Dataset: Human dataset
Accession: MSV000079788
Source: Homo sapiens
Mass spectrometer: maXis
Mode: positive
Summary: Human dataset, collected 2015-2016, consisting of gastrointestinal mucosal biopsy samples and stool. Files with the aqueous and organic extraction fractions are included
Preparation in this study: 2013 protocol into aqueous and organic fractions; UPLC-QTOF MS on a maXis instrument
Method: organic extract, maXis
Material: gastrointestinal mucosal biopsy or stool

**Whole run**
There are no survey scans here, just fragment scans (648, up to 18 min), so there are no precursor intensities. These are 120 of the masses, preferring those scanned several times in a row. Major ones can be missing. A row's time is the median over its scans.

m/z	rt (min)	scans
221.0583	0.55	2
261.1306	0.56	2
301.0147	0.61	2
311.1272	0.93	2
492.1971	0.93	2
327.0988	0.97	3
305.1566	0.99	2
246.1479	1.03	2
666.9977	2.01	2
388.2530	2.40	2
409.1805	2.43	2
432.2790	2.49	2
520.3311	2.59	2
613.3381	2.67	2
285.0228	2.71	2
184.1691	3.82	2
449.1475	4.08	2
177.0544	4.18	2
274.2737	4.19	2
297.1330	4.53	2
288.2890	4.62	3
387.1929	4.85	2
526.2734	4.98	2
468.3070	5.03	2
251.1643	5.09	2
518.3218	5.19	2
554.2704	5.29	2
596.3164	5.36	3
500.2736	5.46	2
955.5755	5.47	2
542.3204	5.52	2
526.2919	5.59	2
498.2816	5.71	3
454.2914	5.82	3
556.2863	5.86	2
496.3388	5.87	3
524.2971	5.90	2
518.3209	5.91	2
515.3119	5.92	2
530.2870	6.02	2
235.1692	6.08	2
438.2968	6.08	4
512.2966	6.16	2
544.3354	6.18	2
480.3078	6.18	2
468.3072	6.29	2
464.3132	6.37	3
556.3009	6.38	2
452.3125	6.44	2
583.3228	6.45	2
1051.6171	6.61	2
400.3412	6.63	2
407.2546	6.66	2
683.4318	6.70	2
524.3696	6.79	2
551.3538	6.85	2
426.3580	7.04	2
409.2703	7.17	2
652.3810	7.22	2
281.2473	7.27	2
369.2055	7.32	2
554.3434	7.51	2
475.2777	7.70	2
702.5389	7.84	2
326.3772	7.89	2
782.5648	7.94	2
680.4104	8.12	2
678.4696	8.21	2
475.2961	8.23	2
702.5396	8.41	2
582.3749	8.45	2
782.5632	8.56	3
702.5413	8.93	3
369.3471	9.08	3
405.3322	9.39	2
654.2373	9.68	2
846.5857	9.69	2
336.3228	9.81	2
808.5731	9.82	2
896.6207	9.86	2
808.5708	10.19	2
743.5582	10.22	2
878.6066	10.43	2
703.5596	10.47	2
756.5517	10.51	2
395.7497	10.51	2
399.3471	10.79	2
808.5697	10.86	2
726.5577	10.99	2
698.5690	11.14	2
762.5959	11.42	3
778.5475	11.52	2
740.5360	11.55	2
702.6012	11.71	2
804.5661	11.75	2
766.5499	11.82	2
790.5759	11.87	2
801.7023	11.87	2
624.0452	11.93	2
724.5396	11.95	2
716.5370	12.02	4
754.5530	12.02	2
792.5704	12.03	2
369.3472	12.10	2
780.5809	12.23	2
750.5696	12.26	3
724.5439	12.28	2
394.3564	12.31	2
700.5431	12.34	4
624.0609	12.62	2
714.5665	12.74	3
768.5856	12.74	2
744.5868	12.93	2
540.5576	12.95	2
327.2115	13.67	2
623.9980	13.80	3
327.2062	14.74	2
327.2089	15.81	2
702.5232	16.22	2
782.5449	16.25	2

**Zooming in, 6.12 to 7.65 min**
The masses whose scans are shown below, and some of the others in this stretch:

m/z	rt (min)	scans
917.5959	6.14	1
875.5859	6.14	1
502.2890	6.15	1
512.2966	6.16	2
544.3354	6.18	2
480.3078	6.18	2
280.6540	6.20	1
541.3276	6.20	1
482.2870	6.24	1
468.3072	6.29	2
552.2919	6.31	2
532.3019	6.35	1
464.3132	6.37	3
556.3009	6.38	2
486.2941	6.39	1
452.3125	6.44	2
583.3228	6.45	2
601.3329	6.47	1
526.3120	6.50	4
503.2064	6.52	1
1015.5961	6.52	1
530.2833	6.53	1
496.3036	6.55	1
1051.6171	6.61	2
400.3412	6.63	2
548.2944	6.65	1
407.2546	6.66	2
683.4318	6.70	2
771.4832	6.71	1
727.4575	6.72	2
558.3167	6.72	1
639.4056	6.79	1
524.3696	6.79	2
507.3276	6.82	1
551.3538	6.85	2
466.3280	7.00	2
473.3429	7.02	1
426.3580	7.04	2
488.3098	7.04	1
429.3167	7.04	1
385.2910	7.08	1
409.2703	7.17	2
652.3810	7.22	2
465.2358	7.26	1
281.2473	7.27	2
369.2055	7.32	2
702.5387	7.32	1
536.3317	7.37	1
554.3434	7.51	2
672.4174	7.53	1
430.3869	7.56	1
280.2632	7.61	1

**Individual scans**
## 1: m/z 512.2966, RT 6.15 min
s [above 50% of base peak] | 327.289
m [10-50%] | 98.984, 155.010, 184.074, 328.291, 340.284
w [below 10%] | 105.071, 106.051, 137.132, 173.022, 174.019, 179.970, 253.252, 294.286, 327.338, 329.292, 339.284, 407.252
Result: Tentatively the lipid LPS 17:0 (C23H46NO9P, [M+H]+).
Peaks:
340.284 C20H38NO3+
327.289 C20H39O3+
155.010 C3H8O5P+
98.984 H4O4P+

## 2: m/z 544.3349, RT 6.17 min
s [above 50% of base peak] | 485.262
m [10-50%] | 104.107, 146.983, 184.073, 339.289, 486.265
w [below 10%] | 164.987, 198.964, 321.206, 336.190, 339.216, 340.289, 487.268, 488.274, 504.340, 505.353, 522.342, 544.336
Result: Ion C26H52NNaO7P+, likely [M+Na]+ of C26H52NO7P; structure open. Likely class: Glycerophospholipids.
Peaks:
544.336 C26H52NNaO7P+ precursor
488.274 C22H44NNaO7P+ (C4H8 lost)
485.262 C23H43NaO7P+ (C3H9N lost)
104.107 C5H14NO+

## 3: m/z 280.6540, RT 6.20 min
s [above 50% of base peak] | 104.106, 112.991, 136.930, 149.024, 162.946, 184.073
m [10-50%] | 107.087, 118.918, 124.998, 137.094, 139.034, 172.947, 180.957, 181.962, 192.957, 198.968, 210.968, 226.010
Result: Likely inorganic or metal-containing ion. A better scan would help confirm this.

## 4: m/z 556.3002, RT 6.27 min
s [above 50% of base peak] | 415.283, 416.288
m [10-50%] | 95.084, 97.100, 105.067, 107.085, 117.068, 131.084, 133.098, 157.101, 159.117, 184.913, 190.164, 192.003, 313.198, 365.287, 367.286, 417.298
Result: Tentative composition C28H47NO8P+.
Peaks:
417.298 C26H41O4+
415.283 C26H39O4+
313.198 C17H29O5+
159.117 C12H15+
157.101 C12H13+
107.085 C8H11+
97.100 C7H13+
95.084 C7H11+

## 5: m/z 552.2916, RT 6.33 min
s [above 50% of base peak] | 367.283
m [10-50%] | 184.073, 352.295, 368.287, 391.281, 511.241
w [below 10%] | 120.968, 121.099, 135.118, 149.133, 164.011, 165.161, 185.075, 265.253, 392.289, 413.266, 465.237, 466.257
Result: Probably PS 19:1, C25H46NO10P, as [M+H]+.
Peaks:
466.257 C21H41NO8P+ (C4H6O2 lost)
413.266 C19H42O7P+
392.289 C20H43NO4P+
391.281 C24H39O4+
367.283 C22H39O4+
352.295 C18H43NO3P+
265.253 C18H33O+
164.011 C4H7NO4P+
149.133 C11H17+
135.118 C10H15+
120.968 C2H2O4P+

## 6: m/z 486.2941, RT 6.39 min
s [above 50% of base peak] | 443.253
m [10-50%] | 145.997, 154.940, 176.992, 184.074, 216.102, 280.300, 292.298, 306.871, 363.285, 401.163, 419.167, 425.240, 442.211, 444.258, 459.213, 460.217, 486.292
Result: Tentative composition C23H46NNaO6P+.
Peaks:
486.292 C23H46NNaO6P+ precursor
443.253 C21H41NaO6P+ (C2H5N lost)
425.240 C21H39NaO5P+ (C2H7NO lost)
363.285 C21H40NaO3+
280.300 C19H38N+
216.102 C13H14NO2+
176.992 C3H7NaO5P+
145.997 C2H6NNaO3P+

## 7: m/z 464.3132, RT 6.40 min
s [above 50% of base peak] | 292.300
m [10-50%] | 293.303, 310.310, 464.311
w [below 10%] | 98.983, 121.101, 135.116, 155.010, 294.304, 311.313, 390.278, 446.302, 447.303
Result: C23H46NO6P, seen as [M+H]+: LPE O-18:2. Compound class: ether lysophosphatidylethanolamine.
Peaks:
464.311 C23H47NO6P+ precursor
446.302 C23H45NO5P+ (H2O lost)
390.278 C20H41NO4P+ (C3H6O2 lost)
310.310 C20H40NO+
292.300 C20H38N+
155.010 C3H8O5P+

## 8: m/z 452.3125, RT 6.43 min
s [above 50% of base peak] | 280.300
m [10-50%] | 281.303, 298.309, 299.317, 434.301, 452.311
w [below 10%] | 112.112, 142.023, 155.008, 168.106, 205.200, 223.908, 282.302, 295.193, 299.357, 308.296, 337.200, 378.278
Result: Tentative composition C22H47NO6P+.
Peaks:
452.311 C22H47NO6P+ precursor
434.301 C22H45NO5P+ (H2O lost)
378.278 C19H41NO4P+ (C3H6O2 lost)
308.296 C20H38NO+
298.309 C19H40NO+
280.300 C19H38N+
112.112 C7H14N+

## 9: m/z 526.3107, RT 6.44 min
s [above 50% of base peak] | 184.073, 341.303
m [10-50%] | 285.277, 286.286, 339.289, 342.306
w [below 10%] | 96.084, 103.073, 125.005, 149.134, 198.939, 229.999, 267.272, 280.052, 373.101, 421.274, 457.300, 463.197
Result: Probably LPS 18:0, C24H48NO9P, as [M+H]+.
Peaks:
421.274 C21H42O6P+
341.303 C21H41O3+
339.289 C21H39O3+
285.277 C18H37O2+
149.134 C11H17+

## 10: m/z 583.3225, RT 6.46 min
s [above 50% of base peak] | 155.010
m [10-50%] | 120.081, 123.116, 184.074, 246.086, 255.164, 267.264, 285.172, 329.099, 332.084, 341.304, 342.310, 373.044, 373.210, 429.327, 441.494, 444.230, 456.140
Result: Low-mass fragments fit 123.116 C9H15+, 120.081 C8H10N+. No confident formula. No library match.

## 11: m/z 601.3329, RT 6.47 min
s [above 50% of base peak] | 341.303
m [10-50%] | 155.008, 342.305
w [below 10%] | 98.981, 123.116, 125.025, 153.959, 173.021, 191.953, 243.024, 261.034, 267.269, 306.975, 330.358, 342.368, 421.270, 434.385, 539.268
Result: Probably LPI 18:0, C27H53O12P, as [M+H]+.
Peaks:
421.270 C21H42O6P+
341.303 C21H41O3+
267.269 C18H35O+
173.021 C3H10O6P+
123.116 C9H15+

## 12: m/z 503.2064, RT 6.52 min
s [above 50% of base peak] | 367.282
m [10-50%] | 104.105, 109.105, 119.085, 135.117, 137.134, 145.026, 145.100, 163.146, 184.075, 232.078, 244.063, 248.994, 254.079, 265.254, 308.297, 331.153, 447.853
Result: Low-mass fragments fit 135.117 C10H15+, 119.085 C9H11+. No confident formula. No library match.

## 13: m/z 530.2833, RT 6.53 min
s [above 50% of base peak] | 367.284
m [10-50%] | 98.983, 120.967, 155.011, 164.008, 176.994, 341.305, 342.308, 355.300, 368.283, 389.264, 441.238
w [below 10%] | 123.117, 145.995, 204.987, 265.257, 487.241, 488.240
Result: Tentative composition C24H46NNaO8P+. Likely class: Glycerophospholipids.
Peaks:
488.240 C21H40NNaO8P+ (C3H6 lost)
487.241 C22H41NaO8P+ (C2H5N lost)
389.264 C22H38NaO4+
341.305 C21H41O3+
204.987 C4H7NaO6P+
164.008 C2H8NNaO4P+
123.117 C9H15+

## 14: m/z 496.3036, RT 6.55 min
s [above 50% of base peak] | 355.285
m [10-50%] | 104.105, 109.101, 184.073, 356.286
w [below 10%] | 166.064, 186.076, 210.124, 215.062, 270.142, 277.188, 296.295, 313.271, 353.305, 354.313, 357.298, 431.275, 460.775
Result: Tentative composition C23H47NO8P+. Likely class: Glycerophospholipids.
Peaks:
431.275 C19H44O8P+ (C4H3N lost)
357.298 C21H41O4+
355.285 C21H39O4+
353.305 C22H41O3+
313.271 C19H37O3+
296.295 C19H38NO+
210.124 C8H21NO3P+
186.076 C8H12NO4+
109.101 C8H13+

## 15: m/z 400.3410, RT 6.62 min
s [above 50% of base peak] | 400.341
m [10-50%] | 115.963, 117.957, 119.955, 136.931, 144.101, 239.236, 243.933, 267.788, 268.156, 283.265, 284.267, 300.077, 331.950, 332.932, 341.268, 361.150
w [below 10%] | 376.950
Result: Composition C23H46NO4+; not identified further.

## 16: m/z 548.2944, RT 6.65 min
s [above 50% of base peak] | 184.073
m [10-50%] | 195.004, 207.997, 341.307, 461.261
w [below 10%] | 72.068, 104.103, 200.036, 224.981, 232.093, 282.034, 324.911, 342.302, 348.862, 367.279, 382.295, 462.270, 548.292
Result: Tentative composition C24H48NNaO9P+. Likely class: Glycerophospholipids.
Peaks:
548.292 C24H48NNaO9P+ precursor
461.261 C21H43NaO7P+ (C3H5NO2 lost)
342.302 C20H40NO3+
341.307 C21H41O3+
207.997 C3H8NNaO6P+

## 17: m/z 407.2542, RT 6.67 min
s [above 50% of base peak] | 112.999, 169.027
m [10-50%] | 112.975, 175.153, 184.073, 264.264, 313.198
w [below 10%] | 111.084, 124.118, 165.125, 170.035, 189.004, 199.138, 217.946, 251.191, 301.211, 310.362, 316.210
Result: Ion C20H40O6P+, likely [M+H]+ of C20H39O6P; structure open. A better scan would help confirm this.
Peaks:
169.027 C4H10O5P+
112.999 CH6O4P+
Candidates, with the chance of each:
CCCCCCCCCCCCCCCC(=O)OCC1COP(=O)(OC)O1 as [M+H]+ (in silico), p=0.11
CCCCCCCCCCCCCCCC(=O)OCC(O)COP(=O)(O)OC as [M+H-H2O]+, p=0.06
none of these, p=0.83

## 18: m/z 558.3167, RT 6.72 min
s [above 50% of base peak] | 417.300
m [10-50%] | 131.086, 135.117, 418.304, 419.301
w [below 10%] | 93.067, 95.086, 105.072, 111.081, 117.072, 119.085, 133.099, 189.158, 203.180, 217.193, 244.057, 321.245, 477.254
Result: Tentative composition C28H49NO8P+. Likely class: Glycerophospholipids.
Peaks:
417.300 C26H41O4+
244.057 C6H15NO7P+
203.180 C15H23+
135.117 C10H15+
131.086 C10H11+
119.085 C9H11+
111.081 C7H11O+
95.086 C7H11+

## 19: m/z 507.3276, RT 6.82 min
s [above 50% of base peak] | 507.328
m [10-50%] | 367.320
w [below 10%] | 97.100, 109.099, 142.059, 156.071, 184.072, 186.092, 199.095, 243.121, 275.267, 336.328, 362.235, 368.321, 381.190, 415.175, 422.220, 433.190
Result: Tentative composition C27H48NaO7+. This ion alone may not settle the call.
Peaks:
507.328 C27H48NaO7+ precursor
381.190 C18H30NaO7+
97.100 C7H13+

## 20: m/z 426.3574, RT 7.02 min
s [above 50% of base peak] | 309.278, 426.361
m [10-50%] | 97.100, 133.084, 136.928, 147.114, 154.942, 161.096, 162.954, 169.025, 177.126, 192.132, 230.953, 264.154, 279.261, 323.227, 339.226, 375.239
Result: Tentative composition C25H48NO4+. A better scan would help confirm this. Some main peaks are unassigned, so the spectrum may be mixed.

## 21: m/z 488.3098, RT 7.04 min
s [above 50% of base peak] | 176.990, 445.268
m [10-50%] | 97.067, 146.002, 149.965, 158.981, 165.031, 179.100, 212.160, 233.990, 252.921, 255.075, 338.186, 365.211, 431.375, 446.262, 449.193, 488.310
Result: Tentatively the lipid LPE O-18:1 (C23H48NO6P, [M+Na]+).

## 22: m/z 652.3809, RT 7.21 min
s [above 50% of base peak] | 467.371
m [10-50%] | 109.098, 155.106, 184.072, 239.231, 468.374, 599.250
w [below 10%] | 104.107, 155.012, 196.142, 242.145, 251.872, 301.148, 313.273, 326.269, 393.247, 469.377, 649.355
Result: Probably PS 25:1;O, C31H58NO11P, as [M+H]+.
Peaks:
467.371 C28H51O5+
393.247 C19H37O8+
326.269 C19H36NO3+
313.273 C19H37O3+
155.106 C9H15O2+
104.107 C5H14NO+

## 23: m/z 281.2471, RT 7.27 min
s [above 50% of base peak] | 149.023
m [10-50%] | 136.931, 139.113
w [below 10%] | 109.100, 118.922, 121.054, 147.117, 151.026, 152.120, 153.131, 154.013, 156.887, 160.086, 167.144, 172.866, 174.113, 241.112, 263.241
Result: Tentative composition C18H33O2+. Some main peaks are unassigned, so the spectrum may be mixed.

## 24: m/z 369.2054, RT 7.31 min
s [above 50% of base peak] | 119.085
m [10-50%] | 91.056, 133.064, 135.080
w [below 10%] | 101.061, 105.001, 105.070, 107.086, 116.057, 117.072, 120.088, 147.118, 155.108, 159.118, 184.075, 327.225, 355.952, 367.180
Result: Composition C23H29O4+; not identified further. A better scan would help confirm this.
Peaks:
159.118 C12H15+
135.080 C9H11O+
133.064 C9H9O+
119.085 C9H11+
107.086 C8H11+
105.070 C8H9+

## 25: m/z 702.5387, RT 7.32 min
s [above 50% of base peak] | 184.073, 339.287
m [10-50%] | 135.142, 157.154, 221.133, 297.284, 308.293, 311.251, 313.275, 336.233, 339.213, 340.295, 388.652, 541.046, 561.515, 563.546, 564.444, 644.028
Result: Tentative composition C39H77NO7P+. Likely class: Glycerophospholipids.
Peaks:
339.287 C21H39O3+
336.233 C23H30NO+
313.275 C19H37O3+
308.293 C20H38NO+
221.133 C17H17+

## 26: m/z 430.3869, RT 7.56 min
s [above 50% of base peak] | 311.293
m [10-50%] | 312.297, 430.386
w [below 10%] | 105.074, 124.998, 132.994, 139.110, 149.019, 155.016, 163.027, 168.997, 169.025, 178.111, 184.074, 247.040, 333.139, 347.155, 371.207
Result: Tentative composition C25H52NO4+.
Peaks:
430.386 C25H52NO4+ precursor
311.293 C20H39O2+

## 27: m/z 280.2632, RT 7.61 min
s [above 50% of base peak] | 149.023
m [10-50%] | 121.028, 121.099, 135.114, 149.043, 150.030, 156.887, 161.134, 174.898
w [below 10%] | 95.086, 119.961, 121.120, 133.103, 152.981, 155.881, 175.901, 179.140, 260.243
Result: Tentative composition C18H34NO+. Some main peaks are unassigned, so the spectrum may be mixed.

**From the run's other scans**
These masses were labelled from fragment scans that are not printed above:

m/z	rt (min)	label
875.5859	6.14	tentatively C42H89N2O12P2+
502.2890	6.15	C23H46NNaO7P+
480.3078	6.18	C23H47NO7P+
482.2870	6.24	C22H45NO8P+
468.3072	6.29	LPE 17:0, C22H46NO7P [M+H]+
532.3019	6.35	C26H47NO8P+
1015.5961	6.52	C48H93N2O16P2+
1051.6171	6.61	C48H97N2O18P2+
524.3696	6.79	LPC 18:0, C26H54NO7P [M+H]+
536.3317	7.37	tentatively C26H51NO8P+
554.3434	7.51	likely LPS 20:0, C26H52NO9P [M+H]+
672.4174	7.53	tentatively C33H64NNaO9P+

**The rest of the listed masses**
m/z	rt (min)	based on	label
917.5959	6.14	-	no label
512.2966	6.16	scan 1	tentatively LPS 17:0, C23H46NO9P [M+H]+
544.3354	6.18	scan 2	probably C26H52NO7P [M+Na]+
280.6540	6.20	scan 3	probably an inorganic or metal-containing ion
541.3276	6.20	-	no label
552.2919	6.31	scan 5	likely PS 19:1, C25H46NO10P [M+H]+
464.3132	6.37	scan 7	putatively LPE O-18:2, C23H46NO6P [M+H]+
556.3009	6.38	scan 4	tentatively C28H47NO8P+
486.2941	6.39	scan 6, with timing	probably [M+Na]+ of the molecule that gives 464.3132 (putatively LPE O-18:2)
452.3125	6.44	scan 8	tentatively C22H47NO6P+
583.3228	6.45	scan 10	no label
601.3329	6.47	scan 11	likely LPI 18:0, C27H53O12P [M+H]+
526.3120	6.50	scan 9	likely LPS 18:0, C24H48NO9P [M+H]+
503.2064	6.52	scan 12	no label
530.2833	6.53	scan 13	tentatively C24H46NNaO8P+
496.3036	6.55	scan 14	tentatively C23H47NO8P+
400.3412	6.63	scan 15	probably C23H46NO4+
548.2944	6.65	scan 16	tentatively C24H48NNaO9P+
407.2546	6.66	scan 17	probably C20H39O6P [M+H]+
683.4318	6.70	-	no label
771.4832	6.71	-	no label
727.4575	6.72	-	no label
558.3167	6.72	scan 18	tentatively C28H49NO8P+
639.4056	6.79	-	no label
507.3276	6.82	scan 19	tentatively C27H48NaO7+
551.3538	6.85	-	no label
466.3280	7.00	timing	probably [M+H]+ of the molecule that gives 488.3098 (tentatively LPE O-18:1)
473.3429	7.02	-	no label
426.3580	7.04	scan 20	tentatively C25H48NO4+ (the spectrum may be mixed)
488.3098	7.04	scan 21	tentatively LPE O-18:1, C23H48NO6P [M+Na]+
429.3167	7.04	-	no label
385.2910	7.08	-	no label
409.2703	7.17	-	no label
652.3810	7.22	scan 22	likely PS 25:1;O, C31H58NO11P [M+H]+
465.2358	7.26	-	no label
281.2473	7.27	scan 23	tentatively C18H33O2+ (the spectrum may be mixed)
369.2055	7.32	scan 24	probably C23H29O4+
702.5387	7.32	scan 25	tentatively C39H77NO7P+
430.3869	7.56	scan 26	tentatively C25H52NO4+
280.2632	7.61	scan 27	tentatively C18H34NO+ (the spectrum may be mixed)

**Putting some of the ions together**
- At 6.37 min, 2 masses probably come from one molecule, putatively LPE O-18:2 (C23H46NO6P): 464.3132 [M+H]+ and 486.2941 [M+Na]+.
- At 7.04 min, 2 masses probably come from one molecule, tentatively LPE O-18:1 (C23H48NO6P): 488.3098 [M+Na]+ and 466.3280 [M+H]+.